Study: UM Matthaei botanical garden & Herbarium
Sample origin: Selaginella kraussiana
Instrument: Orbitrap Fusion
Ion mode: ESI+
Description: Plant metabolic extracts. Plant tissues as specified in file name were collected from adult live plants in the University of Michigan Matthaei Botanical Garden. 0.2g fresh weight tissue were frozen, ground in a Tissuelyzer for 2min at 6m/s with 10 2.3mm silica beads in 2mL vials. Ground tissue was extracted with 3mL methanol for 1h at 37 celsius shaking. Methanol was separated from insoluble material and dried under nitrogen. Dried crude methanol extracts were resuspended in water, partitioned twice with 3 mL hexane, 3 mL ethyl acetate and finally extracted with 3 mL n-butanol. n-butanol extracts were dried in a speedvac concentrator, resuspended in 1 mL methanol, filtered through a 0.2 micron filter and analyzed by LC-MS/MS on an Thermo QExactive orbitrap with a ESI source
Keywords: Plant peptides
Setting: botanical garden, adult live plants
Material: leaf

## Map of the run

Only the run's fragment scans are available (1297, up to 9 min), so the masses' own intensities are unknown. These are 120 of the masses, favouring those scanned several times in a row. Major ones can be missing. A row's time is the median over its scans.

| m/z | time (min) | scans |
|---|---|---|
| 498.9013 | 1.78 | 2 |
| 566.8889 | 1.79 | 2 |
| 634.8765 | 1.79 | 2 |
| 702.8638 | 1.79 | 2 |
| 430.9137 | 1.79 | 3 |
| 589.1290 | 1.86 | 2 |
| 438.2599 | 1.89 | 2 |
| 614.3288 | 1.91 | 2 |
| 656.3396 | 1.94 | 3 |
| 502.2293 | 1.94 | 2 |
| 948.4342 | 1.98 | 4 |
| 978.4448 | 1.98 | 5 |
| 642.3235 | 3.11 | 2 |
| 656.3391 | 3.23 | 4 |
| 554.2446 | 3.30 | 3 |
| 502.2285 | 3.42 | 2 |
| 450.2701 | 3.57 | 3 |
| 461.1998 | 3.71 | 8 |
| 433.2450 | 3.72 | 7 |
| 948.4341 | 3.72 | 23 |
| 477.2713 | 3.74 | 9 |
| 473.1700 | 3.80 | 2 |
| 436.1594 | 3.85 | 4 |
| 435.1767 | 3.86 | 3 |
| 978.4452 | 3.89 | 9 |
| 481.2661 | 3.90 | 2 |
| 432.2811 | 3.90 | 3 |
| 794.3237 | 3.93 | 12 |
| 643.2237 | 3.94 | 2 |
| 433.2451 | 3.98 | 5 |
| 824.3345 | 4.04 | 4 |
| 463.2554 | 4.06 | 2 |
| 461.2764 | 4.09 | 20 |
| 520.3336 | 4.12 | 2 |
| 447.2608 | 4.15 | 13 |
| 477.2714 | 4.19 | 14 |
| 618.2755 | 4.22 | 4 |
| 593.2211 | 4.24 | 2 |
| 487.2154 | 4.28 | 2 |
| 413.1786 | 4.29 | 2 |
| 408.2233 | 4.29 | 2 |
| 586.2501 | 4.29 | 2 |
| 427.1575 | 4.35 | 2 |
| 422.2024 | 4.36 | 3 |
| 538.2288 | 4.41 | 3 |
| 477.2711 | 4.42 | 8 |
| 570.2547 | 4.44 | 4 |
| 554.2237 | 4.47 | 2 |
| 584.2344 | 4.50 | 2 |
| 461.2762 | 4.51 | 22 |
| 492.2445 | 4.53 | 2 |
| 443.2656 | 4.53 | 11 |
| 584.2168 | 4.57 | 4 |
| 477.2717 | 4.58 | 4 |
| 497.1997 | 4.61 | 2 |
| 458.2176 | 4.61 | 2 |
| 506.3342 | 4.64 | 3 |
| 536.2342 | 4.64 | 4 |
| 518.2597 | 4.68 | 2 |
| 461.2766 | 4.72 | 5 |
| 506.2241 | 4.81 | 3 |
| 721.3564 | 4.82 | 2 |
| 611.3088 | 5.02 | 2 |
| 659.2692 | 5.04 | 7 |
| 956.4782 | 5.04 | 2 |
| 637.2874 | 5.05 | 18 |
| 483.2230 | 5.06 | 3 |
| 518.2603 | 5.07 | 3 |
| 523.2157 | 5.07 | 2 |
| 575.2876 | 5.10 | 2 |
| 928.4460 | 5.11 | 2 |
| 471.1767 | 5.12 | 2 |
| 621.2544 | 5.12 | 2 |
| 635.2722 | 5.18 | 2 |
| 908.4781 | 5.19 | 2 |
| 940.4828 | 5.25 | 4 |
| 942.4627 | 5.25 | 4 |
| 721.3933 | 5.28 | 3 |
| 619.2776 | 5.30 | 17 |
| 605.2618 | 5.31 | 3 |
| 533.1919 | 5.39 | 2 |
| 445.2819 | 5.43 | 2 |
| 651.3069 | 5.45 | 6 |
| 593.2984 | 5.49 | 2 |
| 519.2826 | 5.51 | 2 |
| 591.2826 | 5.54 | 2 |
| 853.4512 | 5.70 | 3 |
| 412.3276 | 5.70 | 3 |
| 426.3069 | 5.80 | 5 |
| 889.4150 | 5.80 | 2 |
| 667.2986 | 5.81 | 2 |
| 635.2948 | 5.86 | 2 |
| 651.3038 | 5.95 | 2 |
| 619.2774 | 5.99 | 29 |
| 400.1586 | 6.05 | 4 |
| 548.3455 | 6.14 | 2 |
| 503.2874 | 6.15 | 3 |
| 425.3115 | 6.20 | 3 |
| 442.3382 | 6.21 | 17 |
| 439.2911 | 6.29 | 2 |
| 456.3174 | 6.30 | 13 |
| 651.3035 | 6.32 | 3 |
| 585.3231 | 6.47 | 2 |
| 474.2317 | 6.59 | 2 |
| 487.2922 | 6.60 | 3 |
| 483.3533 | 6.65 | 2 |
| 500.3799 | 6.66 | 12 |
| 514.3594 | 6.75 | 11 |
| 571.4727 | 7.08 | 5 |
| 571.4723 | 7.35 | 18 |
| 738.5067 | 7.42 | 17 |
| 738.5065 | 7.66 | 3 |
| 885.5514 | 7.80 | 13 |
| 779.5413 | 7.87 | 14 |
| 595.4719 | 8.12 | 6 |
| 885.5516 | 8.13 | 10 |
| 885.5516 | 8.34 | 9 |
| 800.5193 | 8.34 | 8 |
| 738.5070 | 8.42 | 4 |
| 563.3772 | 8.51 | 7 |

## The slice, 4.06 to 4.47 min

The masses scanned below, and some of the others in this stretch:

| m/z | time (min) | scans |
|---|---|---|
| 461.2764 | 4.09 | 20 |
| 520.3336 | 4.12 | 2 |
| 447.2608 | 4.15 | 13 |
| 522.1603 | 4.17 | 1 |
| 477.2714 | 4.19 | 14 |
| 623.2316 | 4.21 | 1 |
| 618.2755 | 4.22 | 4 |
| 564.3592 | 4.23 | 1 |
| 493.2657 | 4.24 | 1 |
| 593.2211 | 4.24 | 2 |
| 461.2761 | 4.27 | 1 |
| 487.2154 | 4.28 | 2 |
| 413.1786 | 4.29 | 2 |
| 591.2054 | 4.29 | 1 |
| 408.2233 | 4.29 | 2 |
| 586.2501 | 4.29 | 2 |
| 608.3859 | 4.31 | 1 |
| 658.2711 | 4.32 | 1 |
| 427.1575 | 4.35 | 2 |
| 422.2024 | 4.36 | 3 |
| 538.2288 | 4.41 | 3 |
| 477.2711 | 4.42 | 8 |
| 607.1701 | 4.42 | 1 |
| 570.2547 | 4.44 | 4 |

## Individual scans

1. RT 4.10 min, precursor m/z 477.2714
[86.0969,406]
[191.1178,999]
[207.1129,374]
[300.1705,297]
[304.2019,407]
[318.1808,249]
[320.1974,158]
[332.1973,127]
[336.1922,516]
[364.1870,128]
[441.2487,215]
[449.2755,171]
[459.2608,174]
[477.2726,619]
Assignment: Ion C24H37N4O6+, likely [M+H]+ of C24H36N4O6; structure open. Confidence 0.97.
Peaks:
  86.0969: C5H12N+
  191.1178: C11H15N2O+
  207.1129: C11H15N2O2+
  300.1705: C17H22N3O2+ (C7H15NO4 lost)
  304.2019: C17H26N3O2+ (C7H11NO4 lost)
  318.1808: C17H24N3O3+ (C7H13NO3 lost)
  320.1974: C17H26N3O3+ (C7H11NO3 lost)
  332.1973: C18H26N3O3+ (C6H11NO3 lost)
  336.1922: C17H26N3O4+ (C7H11NO2 lost)
  364.1870: C18H26N3O5+ (C6H11NO lost)
  441.2487: C24H33N4O4+ (2 H2O lost)
  449.2755: C23H37N4O5+ (CO lost)
  459.2608: C24H35N4O5+ (H2O lost)
  477.2726: C24H37N4O6+ (precursor)

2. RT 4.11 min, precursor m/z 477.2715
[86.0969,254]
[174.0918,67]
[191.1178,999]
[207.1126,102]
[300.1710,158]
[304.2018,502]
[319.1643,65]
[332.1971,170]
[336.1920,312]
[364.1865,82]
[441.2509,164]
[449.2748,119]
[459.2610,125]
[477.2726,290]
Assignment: Ion C24H37N4O6+, likely [M+H]+ of C24H36N4O6; structure open. Confidence 0.97.
Peaks:
  86.0969: C5H12N+
  174.0918: C11H12NO+
  191.1178: C11H15N2O+
  207.1126: C11H15N2O2+
  300.1710: C17H22N3O2+ (C7H15NO4 lost)
  304.2018: C17H26N3O2+ (C7H11NO4 lost)
  319.1643: C17H23N2O4+ (C7H14N2O2 lost)
  332.1971: C18H26N3O3+ (C6H11NO3 lost)
  336.1920: C17H26N3O4+ (C7H11NO2 lost)
  364.1865: C18H26N3O5+ (C6H11NO lost)
  441.2509: C24H33N4O4+ (2 H2O lost)
  449.2748: C23H37N4O5+ (CO lost)
  459.2610: C24H35N4O5+ (H2O lost)
  477.2726: C24H37N4O6+ (precursor)

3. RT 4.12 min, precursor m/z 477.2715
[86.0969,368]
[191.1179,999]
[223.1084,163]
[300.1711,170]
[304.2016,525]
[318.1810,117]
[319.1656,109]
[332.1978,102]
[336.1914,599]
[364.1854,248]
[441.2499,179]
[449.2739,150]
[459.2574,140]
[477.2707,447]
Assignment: Ion C24H37N4O6+, likely [M+H]+ of C24H36N4O6; structure open. Confidence 0.99.
Peaks:
  86.0969: C5H12N+
  191.1179: C11H15N2O+
  223.1084: C11H15N2O3+
  300.1711: C17H22N3O2+ (C7H15NO4 lost)
  304.2016: C17H26N3O2+ (C7H11NO4 lost)
  318.1810: C17H24N3O3+ (C7H13NO3 lost)
  319.1656: C17H23N2O4+ (C7H14N2O2 lost)
  332.1978: C18H26N3O3+ (C6H11NO3 lost)
  336.1914: C17H26N3O4+ (C7H11NO2 lost)
  364.1854: C18H26N3O5+ (C6H11NO lost)
  441.2499: C24H33N4O4+ (2 H2O lost)
  477.2707: C24H37N4O6+ (precursor)

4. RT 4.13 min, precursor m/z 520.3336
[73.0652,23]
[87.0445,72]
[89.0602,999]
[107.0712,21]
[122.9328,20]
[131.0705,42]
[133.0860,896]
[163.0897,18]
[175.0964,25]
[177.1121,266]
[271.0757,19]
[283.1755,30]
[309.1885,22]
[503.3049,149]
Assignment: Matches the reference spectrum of undecaethylene glycol. Formula C22H46O12, ion [M+NH4]+, structure OCCOCCOCCOCCOCCOCCOCCOCCOCCOCCOCCO.
Peaks:
  73.0652: C4H9O+
  87.0445: C4H7O2+
  89.0602: C4H9O2+ (*CCOCCO)
  131.0705: C6H11O3+
  133.0860: C6H13O3+ (*CCOCCOCCO)
  175.0964: C8H15O4+
  177.1121: C8H17O4+ (*CCOCCOCCOCCO)
  503.3049: C22H47O12+ (NH3 lost)

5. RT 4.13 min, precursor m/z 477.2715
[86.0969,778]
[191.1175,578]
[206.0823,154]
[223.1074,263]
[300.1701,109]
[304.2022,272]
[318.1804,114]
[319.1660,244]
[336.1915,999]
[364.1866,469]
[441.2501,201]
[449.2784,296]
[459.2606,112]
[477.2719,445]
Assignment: Ion C24H37N4O6+, likely [M+H]+ of C24H36N4O6; structure open. Confidence 0.98.
Peaks:
  86.0969: C5H12N+
  191.1175: C11H15N2O+
  206.0823: C11H12NO3+
  223.1074: C11H15N2O3+
  300.1701: C17H22N3O2+ (C7H15NO4 lost)
  304.2022: C17H26N3O2+ (C7H11NO4 lost)
  318.1804: C17H24N3O3+ (C7H13NO3 lost)
  319.1660: C17H23N2O4+ (C7H14N2O2 lost)
  336.1915: C17H26N3O4+ (C7H11NO2 lost)
  364.1866: C18H26N3O5+ (C6H11NO lost)
  441.2501: C24H33N4O4+ (2 H2O lost)
  449.2784: C23H37N4O5+ (CO lost)
  459.2606: C24H35N4O5+ (H2O lost)
  477.2719: C24H37N4O6+ (precursor)

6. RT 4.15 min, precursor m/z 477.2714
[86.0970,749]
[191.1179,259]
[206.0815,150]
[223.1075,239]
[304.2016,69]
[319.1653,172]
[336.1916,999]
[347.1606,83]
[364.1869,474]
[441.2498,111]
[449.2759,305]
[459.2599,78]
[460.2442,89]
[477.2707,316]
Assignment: Ion C24H37N4O6+, likely [M+H]+ of C24H36N4O6; structure open. Confidence 0.97.
Peaks:
  86.0970: C5H12N+
  191.1179: C11H15N2O+
  206.0815: C11H12NO3+
  223.1075: C11H15N2O3+
  304.2016: C17H26N3O2+ (C7H11NO4 lost)
  319.1653: C17H23N2O4+ (C7H14N2O2 lost)
  336.1916: C17H26N3O4+ (C7H11NO2 lost)
  347.1606: C18H23N2O5+ (C6H14N2O lost)
  364.1869: C18H26N3O5+ (C6H11NO lost)
  441.2498: C24H33N4O4+ (2 H2O lost)
  449.2759: C23H37N4O5+ (CO lost)
  459.2599: C24H35N4O5+ (H2O lost)
  460.2442: C24H34N3O6+ (NH3 lost)
  477.2707: C24H37N4O6+ (precursor)

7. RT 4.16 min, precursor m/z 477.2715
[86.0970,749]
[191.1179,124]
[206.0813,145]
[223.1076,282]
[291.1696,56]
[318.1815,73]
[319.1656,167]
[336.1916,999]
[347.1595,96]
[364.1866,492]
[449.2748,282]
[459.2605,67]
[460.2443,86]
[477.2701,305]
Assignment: Ion C24H37N4O6+, likely [M+H]+ of C24H36N4O6; structure open. Confidence 0.98. Class: Carboxylic acids and derivatives.
Peaks:
  86.0970: C5H12N+
  191.1179: C11H15N2O+
  206.0813: C11H12NO3+
  223.1076: C11H15N2O3+
  291.1696: C16H23N2O3+ (C8H14N2O3 lost)
  318.1815: C17H24N3O3+ (C7H13NO3 lost)
  319.1656: C17H23N2O4+ (C7H14N2O2 lost)
  336.1916: C17H26N3O4+ (C7H11NO2 lost)
  347.1595: C18H23N2O5+ (C6H14N2O lost)
  364.1866: C18H26N3O5+ (C6H11NO lost)
  449.2748: C23H37N4O5+ (CO lost)
  459.2605: C24H35N4O5+ (H2O lost)
  460.2443: C24H34N3O6+ (NH3 lost)
  477.2701: C24H37N4O6+ (precursor)

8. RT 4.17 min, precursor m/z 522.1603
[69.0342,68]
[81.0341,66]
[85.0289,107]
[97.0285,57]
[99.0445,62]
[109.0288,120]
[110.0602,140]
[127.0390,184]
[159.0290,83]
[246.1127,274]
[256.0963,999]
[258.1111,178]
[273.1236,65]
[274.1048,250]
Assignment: Ion formula probably C24H28NO12+. This ion alone may not settle the call. Confidence 0.68.
Peaks:
  69.0342: C4H5O+
  81.0341: C5H5O+
  85.0289: C4H5O2+
  97.0285: C5H5O2+
  99.0445: C5H7O2+
  109.0288: C6H5O2+
  110.0602: C6H8NO+
  127.0390: C6H7O3+
  159.0290: C6H7O5+
  246.1127: C14H16NO3+
  256.0963: C15H14NO3+
  258.1111: C12H18O6+•
  274.1048: C12H18O7+•

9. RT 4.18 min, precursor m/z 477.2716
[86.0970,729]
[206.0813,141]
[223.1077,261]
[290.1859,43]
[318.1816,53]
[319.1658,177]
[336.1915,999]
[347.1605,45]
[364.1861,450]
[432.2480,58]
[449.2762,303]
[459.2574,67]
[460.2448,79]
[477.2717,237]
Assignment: Ion C24H37N4O6+, likely [M+H]+ of C24H36N4O6; structure open. Confidence 1.00. Class: Carboxylic acids and derivatives.
Peaks:
  86.0970: C5H12N+
  206.0813: C11H12NO3+
  223.1077: C11H15N2O3+
  290.1859: C16H24N3O2+ (C8H13NO4 lost)
  318.1816: C17H24N3O3+ (C7H13NO3 lost)
  319.1658: C17H23N2O4+ (C7H14N2O2 lost)
  336.1915: C17H26N3O4+ (C7H11NO2 lost)
  347.1605: C18H23N2O5+ (C6H14N2O lost)
  364.1861: C18H26N3O5+ (C6H11NO lost)
  432.2480: C23H34N3O5+ (CH3NO lost)
  449.2762: C23H37N4O5+ (CO lost)
  460.2448: C24H34N3O6+ (NH3 lost)
  477.2717: C24H37N4O6+ (precursor)

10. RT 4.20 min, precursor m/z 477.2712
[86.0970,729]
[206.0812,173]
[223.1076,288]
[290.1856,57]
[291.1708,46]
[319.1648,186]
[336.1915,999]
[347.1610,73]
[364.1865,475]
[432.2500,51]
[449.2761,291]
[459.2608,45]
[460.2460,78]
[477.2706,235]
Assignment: Ion C24H37N4O6+, likely [M+H]+ of C24H36N4O6; structure open. Confidence 1.00.
Peaks:
  86.0970: C5H12N+
  206.0812: C11H12NO3+
  223.1076: C11H15N2O3+
  290.1856: C16H24N3O2+ (C8H13NO4 lost)
  291.1708: C16H23N2O3+ (C8H14N2O3 lost)
  319.1648: C17H23N2O4+ (C7H14N2O2 lost)
  336.1915: C17H26N3O4+ (C7H11NO2 lost)
  347.1610: C18H23N2O5+ (C6H14N2O lost)
  364.1865: C18H26N3O5+ (C6H11NO lost)
  432.2500: C23H34N3O5+ (CH3NO lost)
  449.2761: C23H37N4O5+ (CO lost)
  459.2608: C24H35N4O5+ (H2O lost)
  460.2460: C24H34N3O6+ (NH3 lost)
  477.2706: C24H37N4O6+ (precursor)

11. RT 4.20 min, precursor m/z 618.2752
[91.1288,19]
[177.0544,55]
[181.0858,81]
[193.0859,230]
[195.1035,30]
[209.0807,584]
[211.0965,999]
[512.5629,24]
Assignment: Ion C28H44NO14+, likely [M+NH4]+ of C28H40O14; structure open. Confidence 1.00. Class: Lignan glycosides.
Peaks:
  177.0544: C10H9O3+
  181.0858: C10H13O3+
  193.0859: C11H13O3+
  209.0807: C11H13O4+
  211.0965: C11H15O4+
Ranked candidates for C28H40O14 [M+NH4]+:
  COc1cc(C(OC2OC(CO)C(O)C(O)C2O)C(CO)Oc2c(OC)cc(CCCO)cc2OC)cc(OC)c1O (in silico), p=6%
  COc1cc(CCCO)cc(OC)c1OC(CO)C(O)c1cc(OC)c(OC2OC(CO)C(O)C(O)C2O)c(OC)c1 (in silico), p=4%
  COc1cc(C(O)C(COC2OC(CO)C(O)C(O)C2O)Oc2c(OC)cc(CCCO)cc2OC)cc(OC)c1O (in silico), p=3%
  something else, p=87%

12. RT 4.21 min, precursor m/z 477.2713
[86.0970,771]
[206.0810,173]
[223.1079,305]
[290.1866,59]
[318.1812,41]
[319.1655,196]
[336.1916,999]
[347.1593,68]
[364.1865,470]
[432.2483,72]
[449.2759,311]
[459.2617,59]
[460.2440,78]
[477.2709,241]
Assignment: Ion C24H37N4O6+, likely [M+H]+ of C24H36N4O6; structure open. Confidence 1.00. Class: Carboxylic acids and derivatives.
Peaks:
  86.0970: C5H12N+
  206.0810: C11H12NO3+
  223.1079: C11H15N2O3+
  290.1866: C16H24N3O2+ (C8H13NO4 lost)
  318.1812: C17H24N3O3+ (C7H13NO3 lost)
  319.1655: C17H23N2O4+ (C7H14N2O2 lost)
  336.1916: C17H26N3O4+ (C7H11NO2 lost)
  347.1593: C18H23N2O5+ (C6H14N2O lost)
  364.1865: C18H26N3O5+ (C6H11NO lost)
  432.2483: C23H34N3O5+ (CH3NO lost)
  449.2759: C23H37N4O5+ (CO lost)
  459.2617: C24H35N4O5+ (H2O lost)
  460.2440: C24H34N3O6+ (NH3 lost)
  477.2709: C24H37N4O6+ (precursor)

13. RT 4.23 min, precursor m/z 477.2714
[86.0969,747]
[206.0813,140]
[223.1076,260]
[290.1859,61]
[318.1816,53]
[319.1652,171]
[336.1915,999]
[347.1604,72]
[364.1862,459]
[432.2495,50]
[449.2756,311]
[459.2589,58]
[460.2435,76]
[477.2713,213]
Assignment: Ion C24H37N4O6+, likely [M+H]+ of C24H36N4O6; structure open. Confidence 1.00. Class: Carboxylic acids and derivatives.
Peaks:
  86.0969: C5H12N+
  206.0813: C11H12NO3+
  223.1076: C11H15N2O3+
  290.1859: C16H24N3O2+ (C8H13NO4 lost)
  318.1816: C17H24N3O3+ (C7H13NO3 lost)
  319.1652: C17H23N2O4+ (C7H14N2O2 lost)
  336.1915: C17H26N3O4+ (C7H11NO2 lost)
  347.1604: C18H23N2O5+ (C6H14N2O lost)
  364.1862: C18H26N3O5+ (C6H11NO lost)
  432.2495: C23H34N3O5+ (CH3NO lost)
  449.2756: C23H37N4O5+ (CO lost)
  459.2589: C24H35N4O5+ (H2O lost)
  460.2435: C24H34N3O6+ (NH3 lost)
  477.2713: C24H37N4O6+ (precursor)

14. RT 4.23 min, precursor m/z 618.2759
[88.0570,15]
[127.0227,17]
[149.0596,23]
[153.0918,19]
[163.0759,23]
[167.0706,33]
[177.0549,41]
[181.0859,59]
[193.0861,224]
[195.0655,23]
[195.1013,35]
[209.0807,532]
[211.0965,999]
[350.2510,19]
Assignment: Ion C28H44NO14+, likely [M+NH4]+ of C28H40O14; structure open. Confidence 1.00.
Peaks:
  177.0549: C10H9O3+
  181.0859: C10H13O3+
  193.0861: C11H13O3+
  209.0807: C11H13O4+
  211.0965: C11H15O4+
Ranked candidates for C28H40O14 [M+NH4]+:
  COc1cc(C(OC2OC(CO)C(O)C(O)C2O)C(CO)Oc2c(OC)cc(CCCO)cc2OC)cc(OC)c1O (in silico), p=6%
  COc1cc(CCCO)cc(OC)c1OC(CO)C(O)c1cc(OC)c(OC2OC(CO)C(O)C(O)C2O)c(OC)c1 (in silico), p=4%
  COc1cc(C(O)C(COC2OC(CO)C(O)C(O)C2O)Oc2c(OC)cc(CCCO)cc2OC)cc(OC)c1O (in silico), p=3%
  something else, p=87%

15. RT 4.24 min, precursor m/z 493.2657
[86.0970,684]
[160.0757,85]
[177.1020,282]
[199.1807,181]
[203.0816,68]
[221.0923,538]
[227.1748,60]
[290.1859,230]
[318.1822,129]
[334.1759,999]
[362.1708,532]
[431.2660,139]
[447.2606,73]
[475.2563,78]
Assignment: Ion C24H37N4O7+, likely [M+H]+ of C24H36N4O7; structure open. Confidence 0.99. Class: Carboxylic acids and derivatives.
Peaks:
  86.0970: C5H12N+
  160.0757: C10H10NO+
  177.1020: C10H13N2O+
  199.1807: C11H23N2O+
  203.0816: C11H11N2O2+
  221.0923: C11H13N2O3+
  227.1748: C12H23N2O2+
  290.1859: C16H24N3O2+
  318.1822: C17H24N3O3+ (C7H13NO4 lost)
  334.1759: C17H24N3O4+ (C7H13NO3 lost)
  362.1708: C18H24N3O5+ (C6H13NO2 lost)
  431.2660: C23H35N4O4+ (CH2O3 lost)
  447.2606: C23H35N4O5+ (CH2O2 lost)
  475.2563: C24H35N4O6+ (H2O lost)

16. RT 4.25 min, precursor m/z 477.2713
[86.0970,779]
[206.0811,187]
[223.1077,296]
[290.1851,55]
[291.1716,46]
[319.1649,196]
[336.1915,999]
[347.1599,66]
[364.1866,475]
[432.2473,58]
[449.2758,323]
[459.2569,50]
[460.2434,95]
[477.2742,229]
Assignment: Ion C24H37N4O6+, likely [M+H]+ of C24H36N4O6; structure open. Confidence 1.00. Class: Carboxylic acids and derivatives.
Peaks:
  86.0970: C5H12N+
  206.0811: C11H12NO3+
  223.1077: C11H15N2O3+
  291.1716: C16H23N2O3+ (C8H14N2O3 lost)
  319.1649: C17H23N2O4+ (C7H14N2O2 lost)
  336.1915: C17H26N3O4+ (C7H11NO2 lost)
  347.1599: C18H23N2O5+ (C6H14N2O lost)
  364.1866: C18H26N3O5+ (C6H11NO lost)
  449.2758: C23H37N4O5+ (CO lost)
  460.2434: C24H34N3O6+ (NH3 lost)
  477.2742: C24H37N4O6+ (precursor)

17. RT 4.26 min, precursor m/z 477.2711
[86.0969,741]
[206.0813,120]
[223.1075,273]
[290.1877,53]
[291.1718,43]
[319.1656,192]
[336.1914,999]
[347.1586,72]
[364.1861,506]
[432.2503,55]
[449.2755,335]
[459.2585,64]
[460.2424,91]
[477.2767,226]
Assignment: Ion C24H37N4O6+, likely [M+H]+ of C24H36N4O6; structure open. Confidence 1.00. Class: Carboxylic acids and derivatives.
Peaks:
  86.0969: C5H12N+
  206.0813: C11H12NO3+
  223.1075: C11H15N2O3+
  291.1718: C16H23N2O3+ (C8H14N2O3 lost)
  319.1656: C17H23N2O4+ (C7H14N2O2 lost)
  336.1914: C17H26N3O4+ (C7H11NO2 lost)
  364.1861: C18H26N3O5+ (C6H11NO lost)
  432.2503: C23H34N3O5+ (CH3NO lost)
  449.2755: C23H37N4O5+ (CO lost)
  459.2585: C24H35N4O5+ (H2O lost)
  460.2424: C24H34N3O6+ (NH3 lost)
  477.2767: C24H37N4O6+ (precursor)

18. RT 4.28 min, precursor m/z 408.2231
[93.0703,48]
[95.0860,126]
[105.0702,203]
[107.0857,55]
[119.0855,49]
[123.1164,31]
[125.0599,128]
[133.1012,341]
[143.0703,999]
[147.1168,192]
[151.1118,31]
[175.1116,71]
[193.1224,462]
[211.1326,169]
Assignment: Ion C18H34NO9+, likely [M+NH4]+ of C18H30O9; structure open. Confidence 0.98.
Peaks:
  93.0703: C7H9+
  95.0860: C7H11+
  105.0702: C8H9+
  107.0857: C8H11+
  119.0855: C9H11+
  125.0599: C7H9O2+
  133.1012: C10H13+
  143.0703: C7H11O3+
  147.1168: C11H15+
  175.1116: C12H15O+
  193.1224: C12H17O2+
  211.1326: C12H19O3+ (C6H15NO6 lost)

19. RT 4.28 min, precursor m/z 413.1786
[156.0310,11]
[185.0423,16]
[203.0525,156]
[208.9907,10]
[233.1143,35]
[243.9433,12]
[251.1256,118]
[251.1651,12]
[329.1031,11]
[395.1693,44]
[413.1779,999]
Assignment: Comes out with scan 18, and the two masses fit one molecule, C18H30O9, as [M+NH4]+ there and [M+Na]+ here. That would make the ion C18H30NaO9+.
Peaks:
  185.0423: C6H10NaO5+
  203.0525: C6H12NaO6+
  233.1143: C12H18NaO3+ (C6H12O6 lost)
  251.1256: C12H20NaO4+ (C6H10O5 lost)
  251.1651: C15H23O3+ (C3H7NaO6 lost)
  395.1693: C18H28NaO8+ (H2O lost)
  413.1779: C18H30NaO9+ (precursor)

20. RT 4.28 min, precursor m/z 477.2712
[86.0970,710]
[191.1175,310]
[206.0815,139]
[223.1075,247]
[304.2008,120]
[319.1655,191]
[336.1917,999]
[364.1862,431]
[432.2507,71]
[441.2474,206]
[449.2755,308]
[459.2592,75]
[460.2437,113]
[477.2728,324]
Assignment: Ion C24H37N4O6+, likely [M+H]+ of C24H36N4O6; structure open. Confidence 0.97.
Peaks:
  86.0970: C5H12N+
  191.1175: C11H15N2O+
  206.0815: C11H12NO3+
  223.1075: C11H15N2O3+
  304.2008: C17H26N3O2+ (C7H11NO4 lost)
  319.1655: C17H23N2O4+ (C7H14N2O2 lost)
  336.1917: C17H26N3O4+ (C7H11NO2 lost)
  364.1862: C18H26N3O5+ (C6H11NO lost)
  432.2507: C23H34N3O5+ (CH3NO lost)
  449.2755: C23H37N4O5+ (CO lost)
  459.2592: C24H35N4O5+ (H2O lost)
  460.2437: C24H34N3O6+ (NH3 lost)
  477.2728: C24H37N4O6+ (precursor)

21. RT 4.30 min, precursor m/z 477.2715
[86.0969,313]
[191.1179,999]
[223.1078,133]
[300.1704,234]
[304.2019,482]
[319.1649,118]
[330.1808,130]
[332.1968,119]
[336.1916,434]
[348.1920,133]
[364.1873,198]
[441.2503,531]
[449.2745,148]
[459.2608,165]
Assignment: Ion C24H37N4O6+, likely [M+H]+ of C24H36N4O6; structure open. Confidence 0.97.
Peaks:
  86.0969: C5H12N+
  191.1179: C11H15N2O+
  223.1078: C11H15N2O3+
  300.1704: C17H22N3O2+ (C7H15NO4 lost)
  304.2019: C17H26N3O2+ (C7H11NO4 lost)
  319.1649: C17H23N2O4+ (C7H14N2O2 lost)
  330.1808: C18H24N3O3+ (C6H13NO3 lost)
  332.1968: C18H26N3O3+ (C6H11NO3 lost)
  336.1916: C17H26N3O4+ (C7H11NO2 lost)
  348.1920: C18H26N3O4+ (C6H11NO2 lost)
  364.1873: C18H26N3O5+ (C6H11NO lost)
  441.2503: C24H33N4O4+ (2 H2O lost)
  449.2745: C23H37N4O5+ (CO lost)
  459.2608: C24H35N4O5+ (H2O lost)

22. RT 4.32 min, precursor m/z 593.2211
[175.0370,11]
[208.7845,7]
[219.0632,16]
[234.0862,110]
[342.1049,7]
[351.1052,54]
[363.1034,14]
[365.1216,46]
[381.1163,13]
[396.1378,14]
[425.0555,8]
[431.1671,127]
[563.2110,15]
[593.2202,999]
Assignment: Ion C27H38NaO13+, likely [M+Na]+ of C27H38O13; structure open. Confidence 0.99. Class: Lignan glycosides.
Peaks:
  175.0370: C8H8NaO3+
  219.0632: C10H12NaO4+
  234.0862: C11H15NaO4+•
  351.1052: C15H20NaO8+
  381.1163: C16H22NaO9+
  396.1378: C17H25NaO9+•
  431.1671: C21H28NaO8+ (C6H10O5 lost)
  563.2110: C26H36NaO12+ (CH2O lost)
  593.2202: C27H38NaO13+ (precursor)
Ranked candidates for C27H38O13 [M+Na]+:
  COc1cc(C(O)C(CO)Oc2c(OC)cc(CCCO)cc2OC)ccc1OC1OC(CO)C(O)C(O)C1O, p=43%
  something else, p=57%

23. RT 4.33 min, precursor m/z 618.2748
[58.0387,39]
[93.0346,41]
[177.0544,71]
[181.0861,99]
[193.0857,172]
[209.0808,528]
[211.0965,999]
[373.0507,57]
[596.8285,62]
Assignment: Ion C28H44NO14+, likely [M+NH4]+ of C28H40O14; structure open. Confidence 0.99. Class: Lignan glycosides.
Peaks:
  177.0544: C10H9O3+
  181.0861: C10H13O3+
  193.0857: C11H13O3+
  209.0808: C11H13O4+
  211.0965: C11H15O4+
Ranked candidates for C28H40O14 [M+NH4]+:
  COc1cc(C(OC2OC(CO)C(O)C(O)C2O)C(CO)Oc2c(OC)cc(CCCO)cc2OC)cc(OC)c1O (in silico), p=6%
  COc1cc(CCCO)cc(OC)c1OC(CO)C(O)c1cc(OC)c(OC2OC(CO)C(O)C(O)C2O)c(OC)c1 (in silico), p=4%
  COc1cc(C(O)C(COC2OC(CO)C(O)C(O)C2O)Oc2c(OC)cc(CCCO)cc2OC)cc(OC)c1O (in silico), p=3%
  something else, p=87%

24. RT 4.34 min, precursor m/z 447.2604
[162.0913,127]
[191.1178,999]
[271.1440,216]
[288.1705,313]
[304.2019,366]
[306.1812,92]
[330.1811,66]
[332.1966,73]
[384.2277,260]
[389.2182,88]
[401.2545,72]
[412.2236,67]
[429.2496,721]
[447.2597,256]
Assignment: Ion C23H35N4O5+, likely [M+H]+ of C23H34N4O5; structure open. Confidence 0.89.
Peaks:
  162.0913: C10H12NO+
  191.1178: C11H15N2O+
  271.1440: C16H19N2O2+ (C7H16N2O3 lost)
  288.1705: C16H22N3O2+ (C7H13NO3 lost)
  304.2019: C17H26N3O2+ (C6H9NO3 lost)
  306.1812: C16H24N3O3+ (C7H11NO2 lost)
  330.1811: C18H24N3O3+ (C5H11NO2 lost)
  332.1966: C18H26N3O3+ (C5H9NO2 lost)
  384.2277: C22H30N3O3+ (CH5NO2 lost)
  389.2182: C20H29N4O4+ (C3H6O lost)
  401.2545: C22H33N4O3+ (CH2O2 lost)
  412.2236: C23H30N3O4+ (H2O + NH3 lost)
  429.2496: C23H33N4O4+ (H2O lost)
  447.2597: C23H35N4O5+ (precursor)
Ranked candidates for C23H34N4O5 [M+H]+:
  CCC(C)C1NC(=O)C(N)Cc2cc(ccc2OC)C=CNC(=O)C(C(C)(C)O)NC1=O (in silico), p=19%
  something else, p=81%

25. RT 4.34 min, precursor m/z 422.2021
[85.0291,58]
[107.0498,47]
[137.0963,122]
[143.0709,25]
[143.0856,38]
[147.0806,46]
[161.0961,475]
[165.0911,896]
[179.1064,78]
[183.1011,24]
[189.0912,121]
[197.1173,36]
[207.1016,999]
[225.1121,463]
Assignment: Ion C18H32NO10+, likely [M+NH4]+ of C18H28O10; structure open. Confidence 0.97.
Peaks:
  85.0291: C4H5O2+
  107.0498: C7H7O+
  137.0963: C9H13O+
  147.0806: C10H11O+
  161.0961: C11H13O+
  165.0911: C10H13O2+
  179.1064: C11H15O2+
  189.0912: C12H13O2+
  207.1016: C12H15O3+
  225.1121: C12H17O4+ (C6H15NO6 lost)
Ranked candidates for C18H28O10 [M+NH4]+:
  CC(=CC=CCC(C)C(O)CC(=O)O)C(=O)OC1OC(CO)C(O)C(O)C1O, p=6%
  CC(=CC=CCC(C)C(CC(=O)O)OC1OC(CO)C(O)C(O)C1O)C(=O)O, p=4%
  something else, p=90%

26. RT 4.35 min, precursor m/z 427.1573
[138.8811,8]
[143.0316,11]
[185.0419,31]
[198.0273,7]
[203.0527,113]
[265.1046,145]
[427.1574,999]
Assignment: Appears at about the same time as scan 25, and together they fit one molecule, C18H28O10, as [M+NH4]+ there and [M+Na]+ here. That would make the ion C18H28NaO10+.
Peaks:
  143.0316: C4H8NaO4+
  185.0419: C6H10NaO5+
  203.0527: C6H12NaO6+
  265.1046: C12H18NaO5+ (C6H10O5 lost)
  427.1574: C18H28NaO10+ (precursor)
Ranked candidates for C18H28O10 [M+Na]+:
  CC(=CC=CCC(C)C(CC(=O)O)OC1OC(CO)C(O)C(O)C1O)C(=O)O, p=10%
  COc1cc(C(O)C(C)OC2OC(CO)C(O)C(O)C2O)cc(OC)c1OC, p=4%
  something else, p=86%

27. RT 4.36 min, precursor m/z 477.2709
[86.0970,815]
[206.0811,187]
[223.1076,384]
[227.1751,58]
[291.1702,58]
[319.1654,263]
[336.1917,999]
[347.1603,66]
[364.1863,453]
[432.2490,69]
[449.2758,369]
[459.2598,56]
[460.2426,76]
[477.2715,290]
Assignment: Ion C24H37N4O6+, likely [M+H]+ of C24H36N4O6; structure open. Confidence 1.00. Class: Carboxylic acids and derivatives.
Peaks:
  86.0970: C5H12N+
  206.0811: C11H12NO3+
  223.1076: C11H15N2O3+
  227.1751: C12H23N2O2+
  291.1702: C16H23N2O3+ (C8H14N2O3 lost)
  319.1654: C17H23N2O4+ (C7H14N2O2 lost)
  336.1917: C17H26N3O4+ (C7H11NO2 lost)
  347.1603: C18H23N2O5+ (C6H14N2O lost)
  364.1863: C18H26N3O5+ (C6H11NO lost)
  432.2490: C23H34N3O5+ (CH3NO lost)
  449.2758: C23H37N4O5+ (CO lost)
  459.2598: C24H35N4O5+ (H2O lost)
  460.2426: C24H34N3O6+ (NH3 lost)
  477.2715: C24H37N4O6+ (precursor)

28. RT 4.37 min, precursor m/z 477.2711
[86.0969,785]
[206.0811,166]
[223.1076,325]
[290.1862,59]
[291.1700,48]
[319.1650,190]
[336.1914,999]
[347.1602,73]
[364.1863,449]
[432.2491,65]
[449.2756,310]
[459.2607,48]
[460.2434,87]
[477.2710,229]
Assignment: Ion C24H37N4O6+, likely [M+H]+ of C24H36N4O6; structure open. Confidence 1.00.
Peaks:
  86.0969: C5H12N+
  206.0811: C11H12NO3+
  223.1076: C11H15N2O3+
  290.1862: C16H24N3O2+ (C8H13NO4 lost)
  291.1700: C16H23N2O3+ (C8H14N2O3 lost)
  319.1650: C17H23N2O4+ (C7H14N2O2 lost)
  336.1914: C17H26N3O4+ (C7H11NO2 lost)
  347.1602: C18H23N2O5+ (C6H14N2O lost)
  364.1863: C18H26N3O5+ (C6H11NO lost)
  432.2491: C23H34N3O5+ (CH3NO lost)
  449.2756: C23H37N4O5+ (CO lost)
  459.2607: C24H35N4O5+ (H2O lost)
  460.2434: C24H34N3O6+ (NH3 lost)
  477.2710: C24H37N4O6+ (precursor)

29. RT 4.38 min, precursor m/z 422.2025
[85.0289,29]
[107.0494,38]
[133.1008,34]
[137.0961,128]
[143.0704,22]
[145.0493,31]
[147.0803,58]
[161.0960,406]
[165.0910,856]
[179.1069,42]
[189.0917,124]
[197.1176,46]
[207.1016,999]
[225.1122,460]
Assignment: Ion C18H32NO10+, likely [M+NH4]+ of C18H28O10; structure open. Confidence 0.97.
Peaks:
  137.0961: C9H13O+
  147.0803: C10H11O+
  161.0960: C11H13O+
  165.0910: C10H13O2+
  179.1069: C11H15O2+
  189.0917: C12H13O2+
  197.1176: C11H17O3+
  207.1016: C12H15O3+
  225.1122: C12H17O4+ (C6H15NO6 lost)
Ranked candidates for C18H28O10 [M+NH4]+:
  CC(=CC=CCC(C)C(O)CC(=O)O)C(=O)OC1OC(CO)C(O)C(O)C1O, p=6%
  CC(=CC=CCC(C)C(CC(=O)O)OC1OC(CO)C(O)C(O)C1O)C(=O)O, p=4%
  something else, p=90%

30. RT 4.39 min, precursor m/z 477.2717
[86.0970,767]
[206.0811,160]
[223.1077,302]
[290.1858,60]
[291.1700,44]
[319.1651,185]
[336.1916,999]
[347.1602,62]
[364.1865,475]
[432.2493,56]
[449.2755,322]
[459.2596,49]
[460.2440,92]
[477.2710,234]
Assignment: Ion C24H37N4O6+, likely [M+H]+ of C24H36N4O6; structure open. Confidence 1.00. Class: Carboxylic acids and derivatives.
Peaks:
  86.0970: C5H12N+
  206.0811: C11H12NO3+
  223.1077: C11H15N2O3+
  290.1858: C16H24N3O2+ (C8H13NO4 lost)
  291.1700: C16H23N2O3+ (C8H14N2O3 lost)
  319.1651: C17H23N2O4+ (C7H14N2O2 lost)
  336.1916: C17H26N3O4+ (C7H11NO2 lost)
  347.1602: C18H23N2O5+ (C6H14N2O lost)
  364.1865: C18H26N3O5+ (C6H11NO lost)
  432.2493: C23H34N3O5+ (CH3NO lost)
  449.2755: C23H37N4O5+ (CO lost)
  459.2596: C24H35N4O5+ (H2O lost)
  460.2440: C24H34N3O6+ (NH3 lost)
  477.2710: C24H37N4O6+ (precursor)

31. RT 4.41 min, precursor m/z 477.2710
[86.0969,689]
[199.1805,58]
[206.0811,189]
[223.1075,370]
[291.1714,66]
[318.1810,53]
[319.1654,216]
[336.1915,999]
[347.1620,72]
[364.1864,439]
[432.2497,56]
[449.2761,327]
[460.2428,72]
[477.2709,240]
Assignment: Ion C24H37N4O6+, likely [M+H]+ of C24H36N4O6; structure open. Confidence 1.00.
Peaks:
  86.0969: C5H12N+
  199.1805: C11H23N2O+
  206.0811: C11H12NO3+
  223.1075: C11H15N2O3+
  291.1714: C16H23N2O3+ (C8H14N2O3 lost)
  318.1810: C17H24N3O3+ (C7H13NO3 lost)
  319.1654: C17H23N2O4+ (C7H14N2O2 lost)
  336.1915: C17H26N3O4+ (C7H11NO2 lost)
  347.1620: C18H23N2O5+ (C6H14N2O lost)
  364.1864: C18H26N3O5+ (C6H11NO lost)
  432.2497: C23H34N3O5+ (CH3NO lost)
  449.2761: C23H37N4O5+ (CO lost)
  460.2428: C24H34N3O6+ (NH3 lost)
  477.2709: C24H37N4O6+ (precursor)

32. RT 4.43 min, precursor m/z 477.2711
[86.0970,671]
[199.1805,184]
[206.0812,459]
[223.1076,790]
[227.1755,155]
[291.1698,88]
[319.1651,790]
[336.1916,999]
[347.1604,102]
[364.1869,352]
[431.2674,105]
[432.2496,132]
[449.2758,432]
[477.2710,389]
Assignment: Ion C24H37N4O6+, likely [M+H]+ of C24H36N4O6; structure open. Confidence 1.00. Class: Carboxylic acids and derivatives.
Peaks:
  86.0970: C5H12N+
  199.1805: C11H23N2O+
  206.0812: C11H12NO3+
  223.1076: C11H15N2O3+
  227.1755: C12H23N2O2+
  291.1698: C16H23N2O3+ (C8H14N2O3 lost)
  319.1651: C17H23N2O4+ (C7H14N2O2 lost)
  336.1916: C17H26N3O4+ (C7H11NO2 lost)
  347.1604: C18H23N2O5+ (C6H14N2O lost)
  364.1869: C18H26N3O5+ (C6H11NO lost)
  431.2674: C23H35N4O4+ (CH2O2 lost)
  432.2496: C23H34N3O5+ (CH3NO lost)
  449.2758: C23H37N4O5+ (CO lost)
  477.2710: C24H37N4O6+ (precursor)

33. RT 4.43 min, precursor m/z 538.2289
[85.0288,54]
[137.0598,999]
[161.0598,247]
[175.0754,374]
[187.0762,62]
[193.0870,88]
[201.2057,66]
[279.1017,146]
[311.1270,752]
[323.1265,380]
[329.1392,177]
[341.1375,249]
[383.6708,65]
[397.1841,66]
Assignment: Formula C26H32O11, ion [M+NH4]+. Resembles Dehydrodiconiferyl alcohol 4-O-beta-D-glucopyranoside (COc1cc(C2Oc3c(OC)cc(C=CCO)cc3C2CO)ccc1OC1OC(CO)C(O)C(O)C1O) but not peak for peak; possibly an isomer. Class: Phenylpropanoids and polyketides / 2-arylbenzofuran flavonoids.
Peaks:
  85.0288: C4H5O2+
  137.0598: C8H9O2+
  161.0598: C10H9O2+
  175.0754: C11H11O2+
  187.0762: C12H11O2+
  193.0870: C11H13O3+
  279.1017: C18H15O3+
  311.1270: C19H19O4+
  329.1392: C19H21O5+
  341.1375: C20H21O5+ (C6H15NO6 lost)

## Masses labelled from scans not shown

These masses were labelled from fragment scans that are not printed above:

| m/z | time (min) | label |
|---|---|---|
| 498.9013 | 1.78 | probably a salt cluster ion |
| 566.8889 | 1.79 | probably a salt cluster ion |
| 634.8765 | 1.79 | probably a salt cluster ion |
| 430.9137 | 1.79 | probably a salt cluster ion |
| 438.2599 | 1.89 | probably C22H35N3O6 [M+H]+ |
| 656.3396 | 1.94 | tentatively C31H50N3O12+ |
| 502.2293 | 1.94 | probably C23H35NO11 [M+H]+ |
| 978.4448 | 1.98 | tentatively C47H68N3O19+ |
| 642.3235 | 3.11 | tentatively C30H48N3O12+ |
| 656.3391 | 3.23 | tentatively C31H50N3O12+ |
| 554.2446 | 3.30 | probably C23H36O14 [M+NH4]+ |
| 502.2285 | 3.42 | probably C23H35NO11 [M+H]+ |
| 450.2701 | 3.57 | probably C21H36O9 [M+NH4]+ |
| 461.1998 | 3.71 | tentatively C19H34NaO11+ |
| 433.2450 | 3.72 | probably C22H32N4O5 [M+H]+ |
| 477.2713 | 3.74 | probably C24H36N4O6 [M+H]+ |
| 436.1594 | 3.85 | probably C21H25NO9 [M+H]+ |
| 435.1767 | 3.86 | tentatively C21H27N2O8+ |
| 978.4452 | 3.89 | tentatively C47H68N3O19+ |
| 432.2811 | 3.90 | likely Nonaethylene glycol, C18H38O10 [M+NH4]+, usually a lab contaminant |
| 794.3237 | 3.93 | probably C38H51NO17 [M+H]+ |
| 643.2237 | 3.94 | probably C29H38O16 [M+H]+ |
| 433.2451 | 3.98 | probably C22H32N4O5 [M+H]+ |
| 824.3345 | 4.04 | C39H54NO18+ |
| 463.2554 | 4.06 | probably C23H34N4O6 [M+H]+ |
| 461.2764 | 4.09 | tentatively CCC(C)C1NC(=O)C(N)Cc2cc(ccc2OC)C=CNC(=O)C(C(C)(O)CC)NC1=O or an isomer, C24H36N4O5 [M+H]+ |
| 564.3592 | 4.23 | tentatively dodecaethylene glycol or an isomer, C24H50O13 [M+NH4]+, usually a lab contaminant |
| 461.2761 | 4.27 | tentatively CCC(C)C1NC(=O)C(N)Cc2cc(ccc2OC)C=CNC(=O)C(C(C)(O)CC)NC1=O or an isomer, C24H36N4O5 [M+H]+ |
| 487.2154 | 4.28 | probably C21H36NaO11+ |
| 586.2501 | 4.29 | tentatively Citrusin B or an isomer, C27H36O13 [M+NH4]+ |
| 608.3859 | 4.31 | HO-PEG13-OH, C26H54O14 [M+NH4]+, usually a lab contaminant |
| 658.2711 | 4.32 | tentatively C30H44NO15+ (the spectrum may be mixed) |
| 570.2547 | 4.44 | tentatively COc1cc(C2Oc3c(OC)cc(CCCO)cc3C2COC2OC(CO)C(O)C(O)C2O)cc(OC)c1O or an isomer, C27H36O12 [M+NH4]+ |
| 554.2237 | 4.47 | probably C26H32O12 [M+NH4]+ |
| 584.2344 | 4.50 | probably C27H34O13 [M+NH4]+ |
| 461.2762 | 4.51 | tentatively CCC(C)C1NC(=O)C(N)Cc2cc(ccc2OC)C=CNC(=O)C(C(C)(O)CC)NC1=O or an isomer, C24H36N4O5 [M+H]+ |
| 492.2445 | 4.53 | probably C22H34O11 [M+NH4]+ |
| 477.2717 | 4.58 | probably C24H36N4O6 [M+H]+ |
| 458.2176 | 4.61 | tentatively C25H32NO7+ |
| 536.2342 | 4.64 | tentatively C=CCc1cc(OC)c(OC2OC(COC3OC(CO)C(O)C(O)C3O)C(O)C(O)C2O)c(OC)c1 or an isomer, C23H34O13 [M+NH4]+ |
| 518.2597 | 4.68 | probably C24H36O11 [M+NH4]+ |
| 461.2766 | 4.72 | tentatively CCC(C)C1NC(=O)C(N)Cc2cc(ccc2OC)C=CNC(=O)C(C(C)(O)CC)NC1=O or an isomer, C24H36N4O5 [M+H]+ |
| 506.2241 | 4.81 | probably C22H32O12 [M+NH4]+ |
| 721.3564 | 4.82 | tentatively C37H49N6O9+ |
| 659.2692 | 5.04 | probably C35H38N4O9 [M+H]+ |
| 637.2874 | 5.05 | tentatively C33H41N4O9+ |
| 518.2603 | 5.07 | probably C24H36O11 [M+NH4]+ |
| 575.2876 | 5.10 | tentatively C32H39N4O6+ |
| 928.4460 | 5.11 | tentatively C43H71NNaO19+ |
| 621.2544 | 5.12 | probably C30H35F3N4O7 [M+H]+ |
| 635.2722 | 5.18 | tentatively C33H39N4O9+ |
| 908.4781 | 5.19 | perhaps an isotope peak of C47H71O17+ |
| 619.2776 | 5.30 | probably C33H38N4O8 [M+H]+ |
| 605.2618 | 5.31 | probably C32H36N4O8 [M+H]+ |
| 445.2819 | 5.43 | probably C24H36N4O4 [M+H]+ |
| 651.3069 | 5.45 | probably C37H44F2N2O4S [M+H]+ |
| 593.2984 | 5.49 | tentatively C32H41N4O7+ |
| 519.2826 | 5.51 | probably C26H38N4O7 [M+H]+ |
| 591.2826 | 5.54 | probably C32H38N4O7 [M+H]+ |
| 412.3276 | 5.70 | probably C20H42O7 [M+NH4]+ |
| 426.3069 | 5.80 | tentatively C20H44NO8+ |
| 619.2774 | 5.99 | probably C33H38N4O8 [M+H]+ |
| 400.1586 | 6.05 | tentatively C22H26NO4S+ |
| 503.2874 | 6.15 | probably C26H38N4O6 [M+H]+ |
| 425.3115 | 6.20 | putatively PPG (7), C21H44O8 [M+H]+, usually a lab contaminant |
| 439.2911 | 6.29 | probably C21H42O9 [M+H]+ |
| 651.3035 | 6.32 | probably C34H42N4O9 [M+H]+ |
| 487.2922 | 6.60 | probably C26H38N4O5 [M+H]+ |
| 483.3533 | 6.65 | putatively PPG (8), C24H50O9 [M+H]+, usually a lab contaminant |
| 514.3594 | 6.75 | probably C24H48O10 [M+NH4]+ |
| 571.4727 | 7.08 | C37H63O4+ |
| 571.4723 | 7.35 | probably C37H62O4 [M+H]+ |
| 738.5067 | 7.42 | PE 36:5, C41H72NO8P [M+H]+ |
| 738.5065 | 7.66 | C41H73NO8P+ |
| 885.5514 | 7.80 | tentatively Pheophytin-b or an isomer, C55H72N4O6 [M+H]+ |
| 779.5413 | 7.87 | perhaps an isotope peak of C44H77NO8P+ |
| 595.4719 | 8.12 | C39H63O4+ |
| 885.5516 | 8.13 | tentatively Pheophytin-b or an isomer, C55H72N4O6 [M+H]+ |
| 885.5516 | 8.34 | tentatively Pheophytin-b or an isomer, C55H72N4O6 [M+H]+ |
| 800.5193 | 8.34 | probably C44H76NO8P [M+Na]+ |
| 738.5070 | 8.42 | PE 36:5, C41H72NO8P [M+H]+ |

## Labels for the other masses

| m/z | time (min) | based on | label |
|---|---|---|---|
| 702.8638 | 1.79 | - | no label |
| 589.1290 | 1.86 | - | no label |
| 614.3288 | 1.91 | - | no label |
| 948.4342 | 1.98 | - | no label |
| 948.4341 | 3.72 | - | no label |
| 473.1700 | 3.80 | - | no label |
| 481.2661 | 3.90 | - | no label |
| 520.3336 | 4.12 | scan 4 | putatively undecaethylene glycol, C22H46O12 [M+NH4]+, usually a lab contaminant |
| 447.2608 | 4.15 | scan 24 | probably C23H34N4O5 [M+H]+ |
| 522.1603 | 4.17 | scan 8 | tentatively C24H28NO12+ |
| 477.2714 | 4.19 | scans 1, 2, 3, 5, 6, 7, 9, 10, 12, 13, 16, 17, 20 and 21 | probably C24H36N4O6 [M+H]+ |
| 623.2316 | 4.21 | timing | probably [M+Na]+ of the molecule that gives 618.2755 (C28H40O14) |
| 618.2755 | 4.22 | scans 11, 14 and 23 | probably C28H40O14 [M+NH4]+ |
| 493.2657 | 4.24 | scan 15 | probably C24H36N4O7 [M+H]+ |
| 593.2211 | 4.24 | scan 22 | probably C27H38O13 [M+Na]+ |
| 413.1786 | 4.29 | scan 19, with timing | probably [M+Na]+ of the molecule that gives 408.2233 (C18H30O9) |
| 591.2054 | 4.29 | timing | probably [M+Na]+ of the molecule that gives 586.2501 (tentatively Citrusin B or an isomer) |
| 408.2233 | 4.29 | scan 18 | probably C18H30O9 [M+NH4]+ |
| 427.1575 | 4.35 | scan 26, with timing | probably [M+Na]+ of the molecule that gives 422.2024 (C18H28O10) |
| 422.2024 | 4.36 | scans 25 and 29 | probably C18H28O10 [M+NH4]+ |
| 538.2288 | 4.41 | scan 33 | tentatively Dehydrodiconiferyl alcohol 4-O-beta-D-glucopyranoside or an isomer, C26H32O11 [M+NH4]+ |
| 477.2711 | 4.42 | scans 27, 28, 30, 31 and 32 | probably C24H36N4O6 [M+H]+ |
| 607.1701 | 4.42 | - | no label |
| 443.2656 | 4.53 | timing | probably [M+H-H2O]+ of the molecule that gives 461.2762 (C24H36N4O5) |
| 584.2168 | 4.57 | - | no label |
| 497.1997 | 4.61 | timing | probably [M+Na]+ of the molecule that gives 492.2445 (C22H34O11) |
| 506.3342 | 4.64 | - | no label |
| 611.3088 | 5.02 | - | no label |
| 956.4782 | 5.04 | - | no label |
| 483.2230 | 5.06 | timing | probably [M+H-H2O]+ of the molecule that gives 518.2603 (C24H36O11) |
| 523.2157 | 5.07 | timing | probably [M+Na]+ of the molecule that gives 518.2603 (C24H36O11) |
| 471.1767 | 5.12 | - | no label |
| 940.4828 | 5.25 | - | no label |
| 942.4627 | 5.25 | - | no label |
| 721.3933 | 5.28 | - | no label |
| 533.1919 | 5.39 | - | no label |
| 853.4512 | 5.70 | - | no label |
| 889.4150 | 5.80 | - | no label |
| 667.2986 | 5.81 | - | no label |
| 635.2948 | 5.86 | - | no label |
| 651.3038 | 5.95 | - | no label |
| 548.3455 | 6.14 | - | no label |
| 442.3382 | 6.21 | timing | probably [M+NH4]+ of the molecule that gives 425.3115 (putatively PPG (7)), usually a lab contaminant |
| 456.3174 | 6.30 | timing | probably [M+NH4]+ of the molecule that gives 439.2911 (C21H42O9) |
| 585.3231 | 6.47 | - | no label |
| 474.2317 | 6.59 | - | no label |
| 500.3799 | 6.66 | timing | probably [M+NH4]+ of the molecule that gives 483.3533 (putatively PPG (8)), usually a lab contaminant |
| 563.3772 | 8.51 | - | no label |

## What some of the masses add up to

- At 4.22 min, 2 masses probably come from one molecule, C28H40O14: 618.2755 [M+NH4]+ and 623.2316 [M+Na]+.
- At 4.29 min, 2 masses probably come from one molecule, C18H30O9: 408.2233 [M+NH4]+ and 413.1786 [M+Na]+.
- At 4.29 min, 2 masses probably come from one molecule, tentatively Citrusin B or an isomer (C27H36O13): 586.2501 [M+NH4]+ and 591.2054 [M+Na]+.
- At 4.36 min, 2 masses probably come from one molecule, C18H28O10: 422.2024 [M+NH4]+ and 427.1575 [M+Na]+.
- At 4.51 min, 2 masses probably come from one molecule, tentatively CCC(C)C1NC(=O)C(N)Cc2cc(ccc2OC)C=CNC(=O)C(C(C)(O)CC)NC1=O or an isomer (C24H36N4O5): 461.2762 [M+H]+ and 443.2656 [M+H-H2O]+.
- At 4.53 min, 2 masses probably come from one molecule, C22H34O11: 492.2445 [M+NH4]+ and 497.1997 [M+Na]+.
- At 5.07 min, 3 masses probably come from one molecule, C24H36O11: 518.2603 [M+NH4]+, 523.2157 [M+Na]+ and 483.2230 [M+H-H2O]+.
- At 6.20 min, 2 masses probably come from one molecule, putatively PPG (7) (C21H44O8), usually a lab contaminant: 425.3115 [M+H]+ and 442.3382 [M+NH4]+.
- At 6.29 min, 2 masses probably come from one molecule, C21H42O9: 439.2911 [M+H]+ and 456.3174 [M+NH4]+.
- At 6.65 min, 2 masses probably come from one molecule, putatively PPG (8) (C24H50O9), usually a lab contaminant: 483.3533 [M+H]+ and 500.3799 [M+NH4]+.